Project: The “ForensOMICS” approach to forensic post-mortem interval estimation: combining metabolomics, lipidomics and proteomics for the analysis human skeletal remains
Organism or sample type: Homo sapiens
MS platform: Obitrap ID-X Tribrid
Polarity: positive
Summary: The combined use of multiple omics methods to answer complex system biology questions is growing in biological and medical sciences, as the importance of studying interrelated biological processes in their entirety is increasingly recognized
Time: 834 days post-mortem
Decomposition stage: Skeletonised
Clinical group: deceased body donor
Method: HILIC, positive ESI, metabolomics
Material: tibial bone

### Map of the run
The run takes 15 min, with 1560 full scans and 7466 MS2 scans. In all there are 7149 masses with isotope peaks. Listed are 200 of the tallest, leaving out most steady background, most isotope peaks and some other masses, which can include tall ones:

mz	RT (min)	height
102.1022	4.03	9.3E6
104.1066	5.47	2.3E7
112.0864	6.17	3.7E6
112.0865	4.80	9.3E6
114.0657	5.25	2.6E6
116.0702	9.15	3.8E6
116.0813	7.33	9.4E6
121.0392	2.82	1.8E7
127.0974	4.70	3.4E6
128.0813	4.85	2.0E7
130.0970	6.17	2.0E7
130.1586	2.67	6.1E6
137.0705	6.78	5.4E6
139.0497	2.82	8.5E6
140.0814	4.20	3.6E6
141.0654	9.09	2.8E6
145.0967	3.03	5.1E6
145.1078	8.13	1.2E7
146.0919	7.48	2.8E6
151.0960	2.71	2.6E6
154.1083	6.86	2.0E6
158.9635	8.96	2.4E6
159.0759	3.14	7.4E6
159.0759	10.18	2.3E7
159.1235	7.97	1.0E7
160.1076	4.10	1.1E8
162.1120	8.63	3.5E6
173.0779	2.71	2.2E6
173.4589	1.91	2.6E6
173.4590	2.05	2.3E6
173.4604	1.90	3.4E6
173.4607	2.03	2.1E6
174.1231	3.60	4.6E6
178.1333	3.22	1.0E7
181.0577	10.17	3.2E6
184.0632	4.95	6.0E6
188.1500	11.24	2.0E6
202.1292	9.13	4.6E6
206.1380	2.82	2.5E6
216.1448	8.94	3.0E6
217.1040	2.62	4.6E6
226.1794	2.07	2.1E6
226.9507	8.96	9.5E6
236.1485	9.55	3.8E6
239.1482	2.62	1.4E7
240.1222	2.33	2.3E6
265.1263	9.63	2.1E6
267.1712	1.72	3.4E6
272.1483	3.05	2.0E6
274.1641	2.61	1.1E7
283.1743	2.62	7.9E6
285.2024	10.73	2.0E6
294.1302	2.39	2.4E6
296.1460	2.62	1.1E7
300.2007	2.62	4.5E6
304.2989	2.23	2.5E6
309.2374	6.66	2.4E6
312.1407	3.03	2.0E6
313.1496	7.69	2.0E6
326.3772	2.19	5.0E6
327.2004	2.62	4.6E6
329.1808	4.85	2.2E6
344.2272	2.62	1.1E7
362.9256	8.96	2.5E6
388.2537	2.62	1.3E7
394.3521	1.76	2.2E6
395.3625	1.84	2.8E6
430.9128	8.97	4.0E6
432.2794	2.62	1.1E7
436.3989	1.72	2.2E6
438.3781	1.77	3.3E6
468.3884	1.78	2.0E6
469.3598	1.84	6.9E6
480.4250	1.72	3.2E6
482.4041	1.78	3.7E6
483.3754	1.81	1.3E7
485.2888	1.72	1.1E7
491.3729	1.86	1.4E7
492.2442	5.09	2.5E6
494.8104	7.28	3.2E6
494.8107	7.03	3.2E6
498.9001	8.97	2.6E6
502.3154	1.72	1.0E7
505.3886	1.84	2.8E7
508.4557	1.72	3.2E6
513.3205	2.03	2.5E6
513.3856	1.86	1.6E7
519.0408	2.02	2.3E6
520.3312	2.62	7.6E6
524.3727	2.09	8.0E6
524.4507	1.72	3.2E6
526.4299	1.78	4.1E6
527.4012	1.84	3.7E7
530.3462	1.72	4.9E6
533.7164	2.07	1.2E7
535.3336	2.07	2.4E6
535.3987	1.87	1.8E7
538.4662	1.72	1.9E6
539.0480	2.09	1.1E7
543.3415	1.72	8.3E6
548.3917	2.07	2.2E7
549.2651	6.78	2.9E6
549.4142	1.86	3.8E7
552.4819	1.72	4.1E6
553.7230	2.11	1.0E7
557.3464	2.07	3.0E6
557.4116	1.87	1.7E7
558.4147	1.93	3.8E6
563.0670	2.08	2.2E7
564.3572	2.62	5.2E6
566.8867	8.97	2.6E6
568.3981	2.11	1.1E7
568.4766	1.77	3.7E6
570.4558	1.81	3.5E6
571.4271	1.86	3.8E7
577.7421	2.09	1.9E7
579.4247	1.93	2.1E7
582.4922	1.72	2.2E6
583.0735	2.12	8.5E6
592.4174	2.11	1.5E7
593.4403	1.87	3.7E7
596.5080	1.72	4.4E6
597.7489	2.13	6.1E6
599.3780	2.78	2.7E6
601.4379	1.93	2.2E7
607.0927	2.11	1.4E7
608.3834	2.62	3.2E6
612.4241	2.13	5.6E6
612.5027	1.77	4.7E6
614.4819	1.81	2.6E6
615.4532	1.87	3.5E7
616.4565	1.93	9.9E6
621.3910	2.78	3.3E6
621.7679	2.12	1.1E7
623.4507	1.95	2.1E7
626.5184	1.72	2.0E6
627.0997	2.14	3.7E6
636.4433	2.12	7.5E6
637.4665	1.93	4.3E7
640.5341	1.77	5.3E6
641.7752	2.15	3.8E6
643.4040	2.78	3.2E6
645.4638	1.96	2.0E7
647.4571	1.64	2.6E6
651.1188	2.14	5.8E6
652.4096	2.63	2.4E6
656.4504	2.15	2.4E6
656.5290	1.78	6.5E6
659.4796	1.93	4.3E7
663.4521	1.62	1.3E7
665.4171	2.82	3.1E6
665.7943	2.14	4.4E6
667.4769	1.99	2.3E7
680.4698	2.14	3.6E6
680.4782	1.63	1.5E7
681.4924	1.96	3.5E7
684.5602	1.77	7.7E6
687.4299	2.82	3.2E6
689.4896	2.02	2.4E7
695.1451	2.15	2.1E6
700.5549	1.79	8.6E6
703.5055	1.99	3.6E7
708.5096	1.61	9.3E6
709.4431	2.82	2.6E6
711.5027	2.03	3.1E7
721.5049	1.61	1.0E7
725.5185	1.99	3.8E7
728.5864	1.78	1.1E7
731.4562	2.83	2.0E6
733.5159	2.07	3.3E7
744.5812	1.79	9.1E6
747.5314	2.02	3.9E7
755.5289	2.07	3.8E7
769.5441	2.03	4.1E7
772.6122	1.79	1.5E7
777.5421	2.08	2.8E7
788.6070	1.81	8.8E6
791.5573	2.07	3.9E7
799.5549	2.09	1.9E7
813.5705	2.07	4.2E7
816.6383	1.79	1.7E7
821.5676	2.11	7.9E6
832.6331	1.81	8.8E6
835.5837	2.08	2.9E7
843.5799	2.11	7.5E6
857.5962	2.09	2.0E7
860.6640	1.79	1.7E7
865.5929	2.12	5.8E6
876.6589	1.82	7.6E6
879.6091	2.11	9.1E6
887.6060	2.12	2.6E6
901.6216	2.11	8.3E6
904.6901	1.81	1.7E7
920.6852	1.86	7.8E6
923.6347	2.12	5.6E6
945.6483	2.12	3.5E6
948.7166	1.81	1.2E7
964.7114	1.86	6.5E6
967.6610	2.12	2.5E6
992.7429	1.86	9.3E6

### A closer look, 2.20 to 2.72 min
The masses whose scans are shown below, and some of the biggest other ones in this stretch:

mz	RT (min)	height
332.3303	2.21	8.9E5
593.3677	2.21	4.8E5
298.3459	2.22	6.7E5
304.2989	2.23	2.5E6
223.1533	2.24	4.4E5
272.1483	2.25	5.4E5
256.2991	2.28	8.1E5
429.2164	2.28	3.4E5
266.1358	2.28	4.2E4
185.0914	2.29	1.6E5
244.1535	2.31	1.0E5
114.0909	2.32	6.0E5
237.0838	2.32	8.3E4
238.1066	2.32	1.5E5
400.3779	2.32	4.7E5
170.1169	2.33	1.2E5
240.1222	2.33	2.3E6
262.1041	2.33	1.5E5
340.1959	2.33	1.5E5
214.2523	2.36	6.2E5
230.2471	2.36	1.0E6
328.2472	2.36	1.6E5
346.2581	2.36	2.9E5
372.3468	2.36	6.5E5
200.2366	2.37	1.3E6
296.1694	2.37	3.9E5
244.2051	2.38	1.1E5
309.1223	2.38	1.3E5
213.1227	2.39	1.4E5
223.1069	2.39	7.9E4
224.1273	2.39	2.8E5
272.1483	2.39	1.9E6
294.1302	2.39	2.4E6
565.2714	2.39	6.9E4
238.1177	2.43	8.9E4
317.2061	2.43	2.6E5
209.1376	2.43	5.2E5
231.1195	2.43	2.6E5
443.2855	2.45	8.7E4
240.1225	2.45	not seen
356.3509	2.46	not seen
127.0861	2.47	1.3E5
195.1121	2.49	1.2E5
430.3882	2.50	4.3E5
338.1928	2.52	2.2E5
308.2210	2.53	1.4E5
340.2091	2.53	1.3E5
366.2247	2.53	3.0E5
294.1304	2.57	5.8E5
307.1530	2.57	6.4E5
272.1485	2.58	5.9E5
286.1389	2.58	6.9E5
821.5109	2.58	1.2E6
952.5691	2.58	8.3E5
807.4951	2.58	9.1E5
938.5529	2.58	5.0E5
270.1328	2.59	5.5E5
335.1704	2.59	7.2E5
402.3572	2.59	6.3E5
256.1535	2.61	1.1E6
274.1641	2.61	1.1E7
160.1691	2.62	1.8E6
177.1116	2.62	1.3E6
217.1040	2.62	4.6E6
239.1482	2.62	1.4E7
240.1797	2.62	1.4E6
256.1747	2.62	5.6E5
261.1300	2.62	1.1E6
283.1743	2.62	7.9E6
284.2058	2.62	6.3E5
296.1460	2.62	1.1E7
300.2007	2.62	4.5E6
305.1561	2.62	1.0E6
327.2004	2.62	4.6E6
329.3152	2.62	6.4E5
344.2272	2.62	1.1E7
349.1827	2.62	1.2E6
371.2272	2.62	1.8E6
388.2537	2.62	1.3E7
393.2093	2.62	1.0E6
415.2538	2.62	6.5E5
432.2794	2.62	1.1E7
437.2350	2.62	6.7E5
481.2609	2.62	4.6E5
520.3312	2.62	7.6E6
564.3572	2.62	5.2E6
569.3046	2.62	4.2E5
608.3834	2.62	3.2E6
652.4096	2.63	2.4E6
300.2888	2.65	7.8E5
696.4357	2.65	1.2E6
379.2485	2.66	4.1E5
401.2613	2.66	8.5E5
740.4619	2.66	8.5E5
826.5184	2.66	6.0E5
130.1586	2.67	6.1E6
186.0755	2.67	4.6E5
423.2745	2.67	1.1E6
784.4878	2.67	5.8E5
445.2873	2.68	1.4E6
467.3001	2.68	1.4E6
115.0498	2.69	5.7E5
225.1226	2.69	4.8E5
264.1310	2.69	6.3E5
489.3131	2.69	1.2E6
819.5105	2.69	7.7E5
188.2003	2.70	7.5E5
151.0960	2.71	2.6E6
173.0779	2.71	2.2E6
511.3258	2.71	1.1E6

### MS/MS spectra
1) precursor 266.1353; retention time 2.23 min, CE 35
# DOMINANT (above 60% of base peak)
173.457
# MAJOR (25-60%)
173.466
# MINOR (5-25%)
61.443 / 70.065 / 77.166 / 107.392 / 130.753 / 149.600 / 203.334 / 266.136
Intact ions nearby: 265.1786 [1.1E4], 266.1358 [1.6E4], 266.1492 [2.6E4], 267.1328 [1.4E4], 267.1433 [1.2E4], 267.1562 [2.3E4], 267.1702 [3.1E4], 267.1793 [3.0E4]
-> The ion is C12H21NNaO4+. Another ion of the same compound would help confirm this. Much of the strong signal is not assigned to this ion. The spectrum may be mixed.

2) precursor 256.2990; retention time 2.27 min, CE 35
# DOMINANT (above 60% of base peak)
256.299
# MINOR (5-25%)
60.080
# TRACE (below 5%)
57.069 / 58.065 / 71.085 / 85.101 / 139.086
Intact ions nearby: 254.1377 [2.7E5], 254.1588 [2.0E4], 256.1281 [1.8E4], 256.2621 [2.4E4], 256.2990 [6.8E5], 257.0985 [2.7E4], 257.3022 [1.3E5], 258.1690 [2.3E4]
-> Formula C17H38N, ion [M]+. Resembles Trimethyltetradecylammonium (C(CCCCCCCC)CCCCC[N+](C)(C)C) but not peak for peak; possibly an isomer. Branching and double-bond position are not determined by this spectrum. Belongs to Organic nitrogen compounds > Organonitrogen compounds.

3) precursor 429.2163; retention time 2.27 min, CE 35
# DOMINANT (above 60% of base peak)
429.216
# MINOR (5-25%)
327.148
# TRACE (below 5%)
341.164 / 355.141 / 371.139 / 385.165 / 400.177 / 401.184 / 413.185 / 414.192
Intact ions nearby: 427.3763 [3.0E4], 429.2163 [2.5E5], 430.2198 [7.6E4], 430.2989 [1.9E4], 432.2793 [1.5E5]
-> Likely formula C27H28N2O3 ([M+H]+, ion C27H29N2O3+). Confidence 0.91. Likely class: Benzopyrans.
Chance of each structure for C27H28N2O3 [M+H]+:
  48% CCN=c1cc2oc3cc(NCC)c(C)cc3c(-c3ccccc3C(=O)OC)c-2cc1C
  6% CCN=c1cc2oc3cc(NCC)ccc3c(-c3ccccc3C(=O)OCC)c-2cc1C
  46% other

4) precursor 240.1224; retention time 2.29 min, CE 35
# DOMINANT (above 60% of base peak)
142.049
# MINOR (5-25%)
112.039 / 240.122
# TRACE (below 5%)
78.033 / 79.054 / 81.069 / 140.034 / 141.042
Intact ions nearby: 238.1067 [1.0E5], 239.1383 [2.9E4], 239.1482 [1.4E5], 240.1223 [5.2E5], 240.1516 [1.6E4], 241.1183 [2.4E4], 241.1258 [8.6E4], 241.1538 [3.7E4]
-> [M+H]+ of Dihydroisoflavipucine (C12H17NO4); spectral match. O1c2cc(C)[nH]c(=O)c2OC1C(O)CC(C)C. Class: Organoheterocyclic compounds / Pyridines and derivatives.

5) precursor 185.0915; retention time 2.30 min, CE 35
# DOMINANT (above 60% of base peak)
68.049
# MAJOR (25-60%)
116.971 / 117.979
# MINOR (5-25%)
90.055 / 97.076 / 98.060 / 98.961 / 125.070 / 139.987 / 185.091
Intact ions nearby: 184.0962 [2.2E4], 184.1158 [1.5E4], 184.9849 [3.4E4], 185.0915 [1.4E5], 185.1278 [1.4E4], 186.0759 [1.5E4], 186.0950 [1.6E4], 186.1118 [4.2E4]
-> Mass differences fit C2H4O2 to 125.070. Ion formula probably C8H13N2O3+. Confidence 0.84. Likely class: Carboxylic acids and derivatives.
Chance of each structure for C8H12N2O3 [M+H]+:
  15% CC(NC(=O)C1CC=CN1)C(=O)O (in silico)
  4% S,R,R-cyclo(Ala, OHPro), CC1N=C(O)C2CC(O)CN2C1=O
  4% NC1CC2CCC(C(=O)O)N2C1=O
  77% other

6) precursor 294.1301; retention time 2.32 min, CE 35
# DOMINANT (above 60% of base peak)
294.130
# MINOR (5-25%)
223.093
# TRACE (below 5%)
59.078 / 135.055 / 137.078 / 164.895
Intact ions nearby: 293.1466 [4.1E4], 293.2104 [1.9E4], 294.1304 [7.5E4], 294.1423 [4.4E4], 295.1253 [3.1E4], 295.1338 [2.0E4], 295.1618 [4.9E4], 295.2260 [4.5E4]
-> The ion is C13H21NNaO5+. Another ion of the same compound would help confirm this.

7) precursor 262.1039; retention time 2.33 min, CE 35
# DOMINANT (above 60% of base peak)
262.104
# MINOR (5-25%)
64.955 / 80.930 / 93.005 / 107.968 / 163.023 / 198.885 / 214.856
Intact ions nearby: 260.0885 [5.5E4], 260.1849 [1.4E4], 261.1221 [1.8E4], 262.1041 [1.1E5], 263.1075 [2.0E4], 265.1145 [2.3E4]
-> Elutes with scan 4, and the two masses fit one molecule, C12H17NO4, as [M+H]+ there and [M+Na]+ here. So this ion is probably C12H17NNaO4+.

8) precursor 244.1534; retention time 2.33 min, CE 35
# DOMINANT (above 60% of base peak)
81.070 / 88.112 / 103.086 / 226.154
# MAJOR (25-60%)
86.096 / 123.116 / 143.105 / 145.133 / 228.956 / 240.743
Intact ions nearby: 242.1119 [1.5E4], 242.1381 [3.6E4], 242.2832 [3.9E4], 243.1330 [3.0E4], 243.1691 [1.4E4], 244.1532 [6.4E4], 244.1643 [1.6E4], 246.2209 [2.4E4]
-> The ion is C12H22NO4+. This scan alone may not settle the call. Much of the strong signal is not assigned to this ion.

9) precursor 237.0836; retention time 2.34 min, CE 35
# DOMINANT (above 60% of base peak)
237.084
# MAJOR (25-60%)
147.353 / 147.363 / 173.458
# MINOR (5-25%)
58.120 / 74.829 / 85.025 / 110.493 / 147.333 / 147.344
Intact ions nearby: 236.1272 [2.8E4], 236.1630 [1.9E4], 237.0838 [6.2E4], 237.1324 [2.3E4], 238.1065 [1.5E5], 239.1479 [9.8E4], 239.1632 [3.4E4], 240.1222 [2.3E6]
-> The ion is C9H14N2NaO4+. Another ion of the same compound would help confirm this. Much of the strong signal is not assigned to this ion.

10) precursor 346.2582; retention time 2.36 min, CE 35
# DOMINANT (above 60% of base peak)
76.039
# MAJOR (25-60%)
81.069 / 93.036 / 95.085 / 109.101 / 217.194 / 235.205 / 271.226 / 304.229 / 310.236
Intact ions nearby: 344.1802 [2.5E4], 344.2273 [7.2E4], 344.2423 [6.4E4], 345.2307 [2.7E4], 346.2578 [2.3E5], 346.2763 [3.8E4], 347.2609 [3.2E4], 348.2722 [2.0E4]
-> Likely formula C18H35NO5 ([M+H]+, ion C18H36NO5+). Confidence 0.95. Likely class: Carboxylic acids and derivatives.

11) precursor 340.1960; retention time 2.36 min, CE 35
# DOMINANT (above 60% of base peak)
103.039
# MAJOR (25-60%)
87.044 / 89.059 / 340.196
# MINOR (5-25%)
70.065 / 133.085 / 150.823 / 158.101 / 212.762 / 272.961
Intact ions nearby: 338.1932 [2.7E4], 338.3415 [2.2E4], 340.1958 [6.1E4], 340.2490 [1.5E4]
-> The ion is C14H30NO8+. Confidence 0.99.
Chance of each structure for C14H26O8 [M+NH4]+:
  12% 1,4,7,10,13,16,19-heptaoxacyclohenicosan-2-one, O=C1COCCOCCOCCOCCOCCOCCO1
  5% C=COCCOCCOCCOCCOCCOCC(=O)O
  3% CC(C)(C)OC(=O)COCCOCCOCCOCC(=O)O
  80% other

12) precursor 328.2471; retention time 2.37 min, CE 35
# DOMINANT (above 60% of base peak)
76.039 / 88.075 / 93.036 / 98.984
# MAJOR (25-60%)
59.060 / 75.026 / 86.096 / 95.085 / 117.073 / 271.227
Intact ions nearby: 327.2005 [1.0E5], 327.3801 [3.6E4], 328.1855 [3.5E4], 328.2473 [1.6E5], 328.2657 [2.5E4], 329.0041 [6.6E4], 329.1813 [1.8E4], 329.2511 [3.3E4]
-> Appears at about the same time as scan 10, and the two masses fit one molecule, C18H35NO5, as [M+H]+ there and [M+H-H2O]+ here. The ion is then C18H34NO4+.

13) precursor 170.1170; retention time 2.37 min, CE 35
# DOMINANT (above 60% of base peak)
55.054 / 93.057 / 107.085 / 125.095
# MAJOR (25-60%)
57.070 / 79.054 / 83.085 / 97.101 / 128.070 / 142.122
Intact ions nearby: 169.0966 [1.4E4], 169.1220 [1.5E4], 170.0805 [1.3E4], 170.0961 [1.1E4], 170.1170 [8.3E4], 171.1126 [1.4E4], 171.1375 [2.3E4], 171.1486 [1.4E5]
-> The ion is C9H16NO2+. Confidence 1.00.

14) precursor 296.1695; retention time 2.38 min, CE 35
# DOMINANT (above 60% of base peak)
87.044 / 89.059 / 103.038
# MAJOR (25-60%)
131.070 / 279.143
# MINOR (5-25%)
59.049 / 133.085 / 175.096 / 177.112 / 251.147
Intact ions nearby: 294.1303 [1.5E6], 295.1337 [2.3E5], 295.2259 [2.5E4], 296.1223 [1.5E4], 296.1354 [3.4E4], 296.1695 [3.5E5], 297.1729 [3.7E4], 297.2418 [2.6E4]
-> The ion is C12H26NO7+. Confidence 0.91.

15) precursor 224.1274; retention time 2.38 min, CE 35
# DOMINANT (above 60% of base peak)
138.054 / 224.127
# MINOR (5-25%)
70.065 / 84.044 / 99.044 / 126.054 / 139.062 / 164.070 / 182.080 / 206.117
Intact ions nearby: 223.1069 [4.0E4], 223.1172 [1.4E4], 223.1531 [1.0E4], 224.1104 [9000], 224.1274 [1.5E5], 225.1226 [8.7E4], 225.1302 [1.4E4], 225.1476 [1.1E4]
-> The ion is C12H18NO3+. Confidence 1.00.

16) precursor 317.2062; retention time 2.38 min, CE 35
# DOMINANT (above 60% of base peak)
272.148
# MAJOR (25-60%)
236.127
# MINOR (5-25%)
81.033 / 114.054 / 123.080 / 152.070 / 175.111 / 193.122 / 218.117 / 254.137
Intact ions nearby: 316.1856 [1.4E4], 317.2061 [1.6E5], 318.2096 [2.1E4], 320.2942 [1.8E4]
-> Ion formula probably C15H29N2O5+. Confidence 0.80.

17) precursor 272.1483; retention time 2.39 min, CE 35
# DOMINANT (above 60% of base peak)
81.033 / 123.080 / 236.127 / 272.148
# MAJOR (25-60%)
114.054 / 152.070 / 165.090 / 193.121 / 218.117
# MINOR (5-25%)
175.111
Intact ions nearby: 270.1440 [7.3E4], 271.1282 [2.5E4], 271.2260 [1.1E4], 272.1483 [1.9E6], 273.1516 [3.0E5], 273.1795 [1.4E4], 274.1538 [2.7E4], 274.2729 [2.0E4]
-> Elutes with scan 6, and together they fit one molecule, C13H21NO5, as [M+Na]+ there and [M+H]+ here. So this ion is probably C13H22NO5+.

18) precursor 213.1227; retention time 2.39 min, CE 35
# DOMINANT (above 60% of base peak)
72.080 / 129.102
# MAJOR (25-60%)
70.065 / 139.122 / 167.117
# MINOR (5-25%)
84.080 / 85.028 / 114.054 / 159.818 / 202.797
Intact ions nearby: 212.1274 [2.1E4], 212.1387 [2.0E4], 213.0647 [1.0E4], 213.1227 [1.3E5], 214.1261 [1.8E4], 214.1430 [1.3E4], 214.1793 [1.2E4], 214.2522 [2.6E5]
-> The ion is C10H17N2O3+. Confidence 1.00. Likely class: Carboxylic acids and derivatives.

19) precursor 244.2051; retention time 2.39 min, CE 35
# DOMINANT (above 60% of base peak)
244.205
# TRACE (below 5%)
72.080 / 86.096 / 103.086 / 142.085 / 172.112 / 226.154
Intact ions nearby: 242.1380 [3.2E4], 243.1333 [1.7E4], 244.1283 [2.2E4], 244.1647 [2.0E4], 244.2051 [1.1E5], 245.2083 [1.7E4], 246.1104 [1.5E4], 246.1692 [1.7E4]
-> Tentatively Phencyclidine, c1ccc(C2(N3CCCCC3)CCCCC2)cc1 (C17H25N, [M+H]+). Confidence 0.61.
Chance of each structure for C17H25N [M+H]+:
  61% Phencyclidine, c1ccc(C2(N3CCCCC3)CCCCC2)cc1
  4% 6-phenyl-2-propyl-2-azabicyclo[4.2.1]nonane, CCCN1CCCC2(c3ccccc3)CCC1C2
  3% 3-Methyl-PCPy, Cc1cccc(C2(N3CCCC3)CCCCC2)c1
  32% other

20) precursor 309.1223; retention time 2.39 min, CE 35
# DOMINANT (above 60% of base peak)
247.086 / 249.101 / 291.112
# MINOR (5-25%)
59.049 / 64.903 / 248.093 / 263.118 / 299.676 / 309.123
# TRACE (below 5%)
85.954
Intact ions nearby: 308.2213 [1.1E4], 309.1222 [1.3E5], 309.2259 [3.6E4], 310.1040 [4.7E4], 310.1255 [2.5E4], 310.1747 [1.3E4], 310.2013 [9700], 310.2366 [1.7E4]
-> Likely formula C18H16N2O3 ([M+H]+, ion C18H17N2O3+). Confidence 0.84.

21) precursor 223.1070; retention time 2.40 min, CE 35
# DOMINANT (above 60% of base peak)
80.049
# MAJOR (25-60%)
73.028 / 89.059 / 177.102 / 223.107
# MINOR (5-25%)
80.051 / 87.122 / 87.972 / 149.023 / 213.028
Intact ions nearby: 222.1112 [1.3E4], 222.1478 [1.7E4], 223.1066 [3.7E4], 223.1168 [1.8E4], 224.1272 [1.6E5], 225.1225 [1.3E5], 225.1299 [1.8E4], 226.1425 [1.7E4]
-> The ion is C11H15N2O3+. Confidence 0.92.
Chance of each structure for C11H14N2O3 [M+H]+:
  30% 3-methyl-2-[(pyridin-3-yl)formamido]butanoic acid, CC(C)C(NC(=O)c1cccnc1)C(=O)O
  70% other

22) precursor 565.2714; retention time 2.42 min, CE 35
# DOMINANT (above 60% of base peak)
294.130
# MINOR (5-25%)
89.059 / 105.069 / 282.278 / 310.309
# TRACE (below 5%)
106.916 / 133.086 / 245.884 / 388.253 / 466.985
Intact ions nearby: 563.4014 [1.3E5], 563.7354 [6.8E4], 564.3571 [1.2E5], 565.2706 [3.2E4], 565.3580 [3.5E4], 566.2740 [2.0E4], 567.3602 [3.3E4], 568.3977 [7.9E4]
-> Appears at about the same time as scan 6, and together they fit one molecule, C13H21NO5, as [M+Na]+ there and [2M+Na]+ here. Going by this scan only: Formula: undetermined. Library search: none. The spectrum may be mixed.

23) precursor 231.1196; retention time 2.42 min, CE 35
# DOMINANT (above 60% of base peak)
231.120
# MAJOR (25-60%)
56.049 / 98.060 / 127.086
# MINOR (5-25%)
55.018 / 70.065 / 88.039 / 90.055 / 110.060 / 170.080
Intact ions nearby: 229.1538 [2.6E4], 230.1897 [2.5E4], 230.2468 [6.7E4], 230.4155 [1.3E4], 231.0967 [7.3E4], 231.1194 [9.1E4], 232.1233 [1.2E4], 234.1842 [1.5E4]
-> Formula: undetermined. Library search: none.

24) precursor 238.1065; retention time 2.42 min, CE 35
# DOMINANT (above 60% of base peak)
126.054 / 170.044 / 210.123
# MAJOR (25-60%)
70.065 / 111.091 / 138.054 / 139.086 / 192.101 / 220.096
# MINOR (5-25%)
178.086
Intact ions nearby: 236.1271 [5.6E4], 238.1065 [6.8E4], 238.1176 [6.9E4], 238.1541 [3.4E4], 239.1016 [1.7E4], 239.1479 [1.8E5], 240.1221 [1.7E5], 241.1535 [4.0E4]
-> The ion is C12H16NO4+. Confidence 0.94.
Chance of each structure for C12H15NO4 [M+H]+:
  35% Fruit rot toxin A, CCC(C)C(=O)C1OC12C(=O)C=C(C)N=C2O
  65% other

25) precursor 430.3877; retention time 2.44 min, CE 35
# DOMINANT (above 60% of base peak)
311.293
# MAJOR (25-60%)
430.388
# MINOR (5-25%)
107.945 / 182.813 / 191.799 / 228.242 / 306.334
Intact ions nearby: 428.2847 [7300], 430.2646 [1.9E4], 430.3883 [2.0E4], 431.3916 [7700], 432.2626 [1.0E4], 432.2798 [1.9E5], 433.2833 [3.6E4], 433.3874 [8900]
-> Ion formula probably C25H52NO4+. Confidence 0.69.

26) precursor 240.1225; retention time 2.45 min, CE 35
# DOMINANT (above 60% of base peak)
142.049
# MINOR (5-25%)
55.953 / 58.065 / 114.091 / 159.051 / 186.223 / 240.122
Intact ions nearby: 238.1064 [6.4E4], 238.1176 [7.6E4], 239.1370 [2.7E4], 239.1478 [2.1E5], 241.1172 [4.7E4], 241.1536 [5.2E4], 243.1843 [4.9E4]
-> [M+H]+ of C12H17NO4, probably Dihydroisoflavipucine, Cc1cc2c(c(=O)[nH]1)OC(C(O)CC(C)C)O2. Confidence 0.82.
Chance of each structure for C12H17NO4 [M+H]+:
  82% Dihydroisoflavipucine, Cc1cc2c(c(=O)[nH]1)OC(C(O)CC(C)C)O2
  18% other

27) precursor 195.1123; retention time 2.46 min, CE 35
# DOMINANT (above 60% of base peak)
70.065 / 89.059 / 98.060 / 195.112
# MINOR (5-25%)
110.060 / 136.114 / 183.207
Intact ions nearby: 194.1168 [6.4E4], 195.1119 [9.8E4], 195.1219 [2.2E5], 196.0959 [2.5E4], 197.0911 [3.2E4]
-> The ion is C10H15N2O2+. Confidence 1.00. Likely class: Carboxylic acids and derivatives.

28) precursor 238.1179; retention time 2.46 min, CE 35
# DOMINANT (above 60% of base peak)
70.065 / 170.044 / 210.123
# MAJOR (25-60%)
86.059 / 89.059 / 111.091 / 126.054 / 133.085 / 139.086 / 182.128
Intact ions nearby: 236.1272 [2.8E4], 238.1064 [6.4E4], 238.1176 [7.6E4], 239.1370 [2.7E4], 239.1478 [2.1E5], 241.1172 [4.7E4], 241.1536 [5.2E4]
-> Mass differences fit CO to 210.123. Ion formula probably C11H16N3O3+. Confidence 0.64.

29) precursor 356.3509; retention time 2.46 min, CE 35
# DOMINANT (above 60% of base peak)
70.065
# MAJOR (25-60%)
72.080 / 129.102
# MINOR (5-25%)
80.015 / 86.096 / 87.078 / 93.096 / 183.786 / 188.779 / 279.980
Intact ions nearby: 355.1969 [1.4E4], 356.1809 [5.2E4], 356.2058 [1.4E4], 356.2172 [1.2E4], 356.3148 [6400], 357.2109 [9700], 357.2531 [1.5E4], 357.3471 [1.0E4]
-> Likely formula C22H45NO2 ([M+H]+, ion C22H46NO2+). Confidence 0.78. Likely class: Fatty Acyls.

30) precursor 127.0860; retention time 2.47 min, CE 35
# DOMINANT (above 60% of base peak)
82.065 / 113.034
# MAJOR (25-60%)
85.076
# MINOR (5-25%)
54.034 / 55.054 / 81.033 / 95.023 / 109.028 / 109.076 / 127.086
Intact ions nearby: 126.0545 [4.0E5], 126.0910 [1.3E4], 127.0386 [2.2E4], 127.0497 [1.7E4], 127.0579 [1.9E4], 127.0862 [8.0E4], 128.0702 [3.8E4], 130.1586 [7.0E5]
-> Mass differences fit C2H2O to 85.076, CH3NO to 82.065. Likely formula C6H10N2O ([M+H]+, ion C6H11N2O+). Confidence 0.76.

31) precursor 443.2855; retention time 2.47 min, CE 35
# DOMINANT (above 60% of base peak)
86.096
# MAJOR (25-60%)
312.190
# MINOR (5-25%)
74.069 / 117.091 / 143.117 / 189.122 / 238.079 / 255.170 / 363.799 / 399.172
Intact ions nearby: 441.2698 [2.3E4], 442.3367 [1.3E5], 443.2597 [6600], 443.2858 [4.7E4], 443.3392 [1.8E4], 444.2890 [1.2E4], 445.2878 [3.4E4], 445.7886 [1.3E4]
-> Formula: undetermined. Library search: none.

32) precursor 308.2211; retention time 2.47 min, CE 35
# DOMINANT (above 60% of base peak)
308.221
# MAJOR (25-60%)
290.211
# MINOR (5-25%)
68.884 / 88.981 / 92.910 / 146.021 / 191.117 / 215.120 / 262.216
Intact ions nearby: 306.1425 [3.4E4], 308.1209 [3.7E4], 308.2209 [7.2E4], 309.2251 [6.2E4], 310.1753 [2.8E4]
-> Mass differences fit H2O to 290.211, CH2O2 to 262.216. Formula: undetermined. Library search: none.

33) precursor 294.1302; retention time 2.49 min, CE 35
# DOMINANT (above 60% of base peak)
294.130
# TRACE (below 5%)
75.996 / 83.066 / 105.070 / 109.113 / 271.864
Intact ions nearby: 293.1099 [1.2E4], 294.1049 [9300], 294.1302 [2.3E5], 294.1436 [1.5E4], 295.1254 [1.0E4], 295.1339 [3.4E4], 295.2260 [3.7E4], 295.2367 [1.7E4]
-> The ion is C13H21NNaO5+. Another ion of the same compound would help confirm this.

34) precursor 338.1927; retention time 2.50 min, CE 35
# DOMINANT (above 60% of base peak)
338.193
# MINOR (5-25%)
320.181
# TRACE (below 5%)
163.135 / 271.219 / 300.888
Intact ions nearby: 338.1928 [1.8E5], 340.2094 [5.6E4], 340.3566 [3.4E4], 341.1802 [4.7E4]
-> Mass differences fit H2O to 320.181. Ion formula probably C16H29NNaO5+. Confidence 0.59.

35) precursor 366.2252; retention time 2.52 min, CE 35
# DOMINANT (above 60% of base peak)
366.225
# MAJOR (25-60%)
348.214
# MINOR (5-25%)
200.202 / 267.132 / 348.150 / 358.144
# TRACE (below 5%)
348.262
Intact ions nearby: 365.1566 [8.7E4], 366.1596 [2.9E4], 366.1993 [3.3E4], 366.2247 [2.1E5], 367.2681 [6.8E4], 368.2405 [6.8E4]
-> Mass differences fit H2O to 348.214. Ion formula probably C18H33NNaO5+. Another ion of the same compound would help confirm this.

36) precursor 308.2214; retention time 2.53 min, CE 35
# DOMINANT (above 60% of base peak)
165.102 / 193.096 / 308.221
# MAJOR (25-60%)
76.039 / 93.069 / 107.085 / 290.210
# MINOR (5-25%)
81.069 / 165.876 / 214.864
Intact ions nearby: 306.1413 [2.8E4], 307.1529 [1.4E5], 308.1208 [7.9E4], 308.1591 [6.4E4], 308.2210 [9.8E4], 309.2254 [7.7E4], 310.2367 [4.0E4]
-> Mass differences fit H2O to 290.210. Formula: undetermined. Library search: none. The spectrum may be mixed.

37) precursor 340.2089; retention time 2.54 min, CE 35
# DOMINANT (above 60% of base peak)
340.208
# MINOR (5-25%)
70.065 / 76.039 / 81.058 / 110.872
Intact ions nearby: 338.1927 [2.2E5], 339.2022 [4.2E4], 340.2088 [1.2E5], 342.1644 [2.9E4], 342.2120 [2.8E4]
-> Likely formula C16H31NO5 ([M+Na]+, ion C16H31NNaO5+). Another ion of the same compound would help confirm this. Confidence 0.73.

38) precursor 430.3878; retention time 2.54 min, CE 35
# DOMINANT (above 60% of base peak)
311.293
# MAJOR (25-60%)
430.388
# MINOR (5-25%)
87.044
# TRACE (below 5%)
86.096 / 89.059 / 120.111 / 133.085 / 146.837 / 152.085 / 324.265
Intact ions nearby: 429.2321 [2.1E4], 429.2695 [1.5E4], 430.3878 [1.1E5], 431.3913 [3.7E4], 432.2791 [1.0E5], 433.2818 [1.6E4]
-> Ion formula probably C25H52NO4+. Confidence 0.81.

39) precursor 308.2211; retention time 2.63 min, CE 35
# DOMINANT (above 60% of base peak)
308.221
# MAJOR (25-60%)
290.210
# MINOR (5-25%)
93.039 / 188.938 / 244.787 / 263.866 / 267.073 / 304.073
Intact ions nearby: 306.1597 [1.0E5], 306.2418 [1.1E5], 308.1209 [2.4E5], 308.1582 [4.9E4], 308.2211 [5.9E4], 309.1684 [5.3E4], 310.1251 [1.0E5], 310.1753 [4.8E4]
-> Mass differences fit H2O to 290.210. The ion is C18H30NO3+. The spectrum may be mixed.

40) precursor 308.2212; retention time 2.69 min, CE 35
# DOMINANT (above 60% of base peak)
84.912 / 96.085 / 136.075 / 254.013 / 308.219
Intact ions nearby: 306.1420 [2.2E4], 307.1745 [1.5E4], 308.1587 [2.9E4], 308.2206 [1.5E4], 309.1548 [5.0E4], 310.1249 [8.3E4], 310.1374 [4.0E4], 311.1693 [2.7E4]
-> Ion formula probably C18H30NO3+. The spectrum may be mixed.

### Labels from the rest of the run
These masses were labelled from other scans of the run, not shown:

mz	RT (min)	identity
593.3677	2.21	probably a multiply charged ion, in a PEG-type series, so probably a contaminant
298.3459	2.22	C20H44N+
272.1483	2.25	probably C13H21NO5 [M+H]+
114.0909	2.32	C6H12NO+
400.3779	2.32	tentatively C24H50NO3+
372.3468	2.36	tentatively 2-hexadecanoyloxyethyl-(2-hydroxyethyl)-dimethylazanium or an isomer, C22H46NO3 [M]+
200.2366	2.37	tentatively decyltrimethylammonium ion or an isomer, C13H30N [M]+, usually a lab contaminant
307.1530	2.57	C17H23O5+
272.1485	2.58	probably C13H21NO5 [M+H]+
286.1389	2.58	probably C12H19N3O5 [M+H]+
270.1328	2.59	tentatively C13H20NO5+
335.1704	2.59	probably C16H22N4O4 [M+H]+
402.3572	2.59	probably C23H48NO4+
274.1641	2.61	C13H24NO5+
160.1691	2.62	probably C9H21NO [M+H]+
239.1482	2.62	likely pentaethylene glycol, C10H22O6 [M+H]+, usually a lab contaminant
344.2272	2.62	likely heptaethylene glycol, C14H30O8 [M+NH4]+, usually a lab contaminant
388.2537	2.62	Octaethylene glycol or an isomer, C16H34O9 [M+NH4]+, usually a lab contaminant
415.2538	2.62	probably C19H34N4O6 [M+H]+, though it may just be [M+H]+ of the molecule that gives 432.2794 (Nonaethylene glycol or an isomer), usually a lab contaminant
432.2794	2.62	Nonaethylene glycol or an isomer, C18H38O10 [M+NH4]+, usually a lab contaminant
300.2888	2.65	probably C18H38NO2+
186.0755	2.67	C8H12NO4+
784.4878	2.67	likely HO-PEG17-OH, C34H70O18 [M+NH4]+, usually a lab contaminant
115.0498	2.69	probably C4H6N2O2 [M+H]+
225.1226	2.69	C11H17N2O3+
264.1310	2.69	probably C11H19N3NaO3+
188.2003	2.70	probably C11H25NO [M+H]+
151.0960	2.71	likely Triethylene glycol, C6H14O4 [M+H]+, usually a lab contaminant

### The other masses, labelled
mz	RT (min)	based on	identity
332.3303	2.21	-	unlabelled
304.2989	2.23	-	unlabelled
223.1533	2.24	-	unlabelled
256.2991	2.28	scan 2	tentatively Trimethyltetradecylammonium or an isomer, C17H38N [M]+, usually a lab contaminant
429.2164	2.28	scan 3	probably C27H28N2O3 [M+H]+
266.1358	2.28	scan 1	probably C12H21NNaO4+ (the spectrum may be mixed)
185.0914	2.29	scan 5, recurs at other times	tentatively C8H13N2O3+ (perhaps background, or a peak's tail)
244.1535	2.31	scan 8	probably C12H22NO4+ (the spectrum may be mixed)
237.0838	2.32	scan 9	probably C9H14N2NaO4+ (the spectrum may be mixed)
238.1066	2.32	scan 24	C12H16NO4+
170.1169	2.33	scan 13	C9H16NO2+
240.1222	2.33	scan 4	putatively Dihydroisoflavipucine, C12H17NO4 [M+H]+
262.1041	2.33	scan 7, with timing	probably [M+Na]+ of the molecule that gives 240.1222 (putatively Dihydroisoflavipucine)
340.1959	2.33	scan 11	C14H30NO8+
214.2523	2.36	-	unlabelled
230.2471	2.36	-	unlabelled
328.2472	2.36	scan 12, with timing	probably [M+H-H2O]+ of the molecule that gives 346.2581 (C18H35NO5)
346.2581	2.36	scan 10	probably C18H35NO5 [M+H]+
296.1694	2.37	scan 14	C12H26NO7+
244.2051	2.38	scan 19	tentatively Phencyclidine, C17H25N [M+H]+
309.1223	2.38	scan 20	probably C18H16N2O3 [M+H]+
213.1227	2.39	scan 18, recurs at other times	C10H17N2O3+ (perhaps background, or a peak's tail)
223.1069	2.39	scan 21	C11H15N2O3+
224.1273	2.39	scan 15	C12H18NO3+
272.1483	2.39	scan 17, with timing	probably [M+H]+ of the molecule that gives 294.1302 (C13H21NO5)
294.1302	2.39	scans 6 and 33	probably C13H21NNaO5+, which with 272.1483 and 565.2714 fits [M+Na]+ of C13H21NO5
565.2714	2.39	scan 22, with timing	probably [2M+Na]+ of the molecule that gives 294.1302 (C13H21NO5)
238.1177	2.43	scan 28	tentatively C11H16N3O3+
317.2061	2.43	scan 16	tentatively C15H29N2O5+
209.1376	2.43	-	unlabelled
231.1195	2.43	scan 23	unlabelled
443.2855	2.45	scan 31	unlabelled
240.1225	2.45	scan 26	likely Dihydroisoflavipucine, C12H17NO4 [M+H]+ (not in the survey scan, so doubtful)
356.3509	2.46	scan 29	probably C22H45NO2 [M+H]+ (not in the survey scan, so doubtful)
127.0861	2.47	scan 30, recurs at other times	probably C6H10N2O [M+H]+ (perhaps background, or a peak's tail)
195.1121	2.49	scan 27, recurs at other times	C10H15N2O2+ (perhaps background, or a peak's tail)
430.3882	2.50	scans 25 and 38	tentatively C25H52NO4+
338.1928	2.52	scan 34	tentatively C16H29NNaO5+
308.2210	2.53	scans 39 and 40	probably C18H30NO3+ (the spectrum may be mixed)
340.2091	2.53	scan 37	probably C16H31NO5 [M+Na]+
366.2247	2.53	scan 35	tentatively C18H33NNaO5+
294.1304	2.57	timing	probably [M+Na]+ of the molecule that gives 272.1485 (C13H21NO5)
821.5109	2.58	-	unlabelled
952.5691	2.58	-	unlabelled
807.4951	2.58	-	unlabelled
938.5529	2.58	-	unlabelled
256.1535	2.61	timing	probably [M+H-H2O]+ of the molecule that gives 274.1641 (C13H23NO5)
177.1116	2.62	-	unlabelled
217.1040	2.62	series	likely an ethoxylated polymer, one of a series with steps of C2H4O
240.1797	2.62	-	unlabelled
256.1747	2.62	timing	probably [M+NH4]+ of the molecule that gives 239.1482 (likely pentaethylene glycol), usually a lab contaminant
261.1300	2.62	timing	probably [M+Na]+ of the molecule that gives 239.1482 (likely pentaethylene glycol), usually a lab contaminant
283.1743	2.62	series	likely an ethoxylated polymer, one of a series with steps of C2H4O
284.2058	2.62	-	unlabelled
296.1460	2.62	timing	probably [M+Na]+ of the molecule that gives 274.1641 (C13H23NO5)
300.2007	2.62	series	likely an ethoxylated polymer, one of a series with steps of C2H4O
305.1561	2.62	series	likely an ethoxylated polymer, one of a series with steps of C2H4O
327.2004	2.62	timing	probably [M+H]+ of the molecule that gives 344.2272 (likely heptaethylene glycol), usually a lab contaminant
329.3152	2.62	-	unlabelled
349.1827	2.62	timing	probably [M+Na]+ of the molecule that gives 344.2272 (likely heptaethylene glycol), usually a lab contaminant
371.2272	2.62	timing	probably [M+H]+ of the molecule that gives 388.2537 (Octaethylene glycol or an isomer), usually a lab contaminant
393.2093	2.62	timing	probably [M+Na]+ of the molecule that gives 388.2537 (Octaethylene glycol or an isomer), usually a lab contaminant
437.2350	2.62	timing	probably [M+Na]+ of the molecule that gives 432.2794 (Nonaethylene glycol or an isomer), usually a lab contaminant
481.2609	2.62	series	likely an ethoxylated polymer, one of a series with steps of C2H4O
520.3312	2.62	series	likely an ethoxylated polymer, one of a series with steps of C2H4O
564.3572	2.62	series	likely an ethoxylated polymer, one of a series with steps of C2H4O
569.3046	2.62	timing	probably [2M+Na]+ of the molecule that gives 274.1641 (C13H23NO5)
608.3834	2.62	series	likely an ethoxylated polymer, one of a series with steps of C2H4O
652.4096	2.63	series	likely an ethoxylated polymer, one of a series with steps of C2H4O
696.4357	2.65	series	likely an ethoxylated polymer, one of a series with steps of C2H4O
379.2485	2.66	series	likely an ethoxylated polymer, one of a series with steps of C2H4O
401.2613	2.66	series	likely an ethoxylated polymer, one of a series with steps of C2H4O
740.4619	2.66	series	likely an ethoxylated polymer, one of a series with steps of C2H4O
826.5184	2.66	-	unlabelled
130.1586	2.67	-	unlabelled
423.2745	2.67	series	likely an ethoxylated polymer, one of a series with steps of C2H4O
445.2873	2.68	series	likely an ethoxylated polymer, one of a series with steps of C2H4O
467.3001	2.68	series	likely an ethoxylated polymer, one of a series with steps of C2H4O
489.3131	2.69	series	likely an ethoxylated polymer, one of a series with steps of C2H4O
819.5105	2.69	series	likely an ethoxylated polymer, one of a series with steps of C2H4O
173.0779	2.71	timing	probably [M+Na]+ of the molecule that gives 151.0960 (likely Triethylene glycol), usually a lab contaminant
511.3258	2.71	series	likely an ethoxylated polymer, one of a series with steps of C2H4O

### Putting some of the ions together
- At 2.33 min, 2 masses probably come from one molecule, putatively Dihydroisoflavipucine (C12H17NO4): 240.1222 [M+H]+ and 262.1041 [M+Na]+.
- At 2.36 min, 2 masses probably come from one molecule, C18H35NO5: 346.2581 [M+H]+ and 328.2472 [M+H-H2O]+.
- At 2.39 min, 3 masses probably come from one molecule, C13H21NO5: 294.1302 [M+Na]+, 272.1483 [M+H]+ and 565.2714 [2M+Na]+.
- At 2.58 min, 2 masses probably come from one molecule, C13H21NO5: 272.1485 [M+H]+ and 294.1304 [M+Na]+.
- At 2.61 min, 4 masses probably come from one molecule, C13H23NO5: 274.1641 [M+H]+, 296.1460 [M+Na]+, 256.1535 [M+H-H2O]+ and 569.3046 [2M+Na]+.
- At 2.62 min, 3 masses probably come from one molecule, likely pentaethylene glycol (C10H22O6), usually a lab contaminant: 239.1482 [M+H]+, 261.1300 [M+Na]+ and 256.1747 [M+NH4]+.
- At 2.62 min, 3 masses probably come from one molecule, Octaethylene glycol or an isomer (C16H34O9), usually a lab contaminant: 388.2537 [M+NH4]+, 371.2272 [M+H]+ and 393.2093 [M+Na]+.
- At 2.62 min, 3 masses probably come from one molecule, likely heptaethylene glycol (C14H30O8), usually a lab contaminant: 344.2272 [M+NH4]+, 327.2004 [M+H]+ and 349.1827 [M+Na]+.
- At 2.62 min, 2 masses probably come from one molecule, Nonaethylene glycol or an isomer (C18H38O10), usually a lab contaminant: 432.2794 [M+NH4]+ and 437.2350 [M+Na]+.
- At 2.71 min, 2 masses probably come from one molecule, likely Triethylene glycol (C6H14O4), usually a lab contaminant: 151.0960 [M+H]+ and 173.0779 [M+Na]+.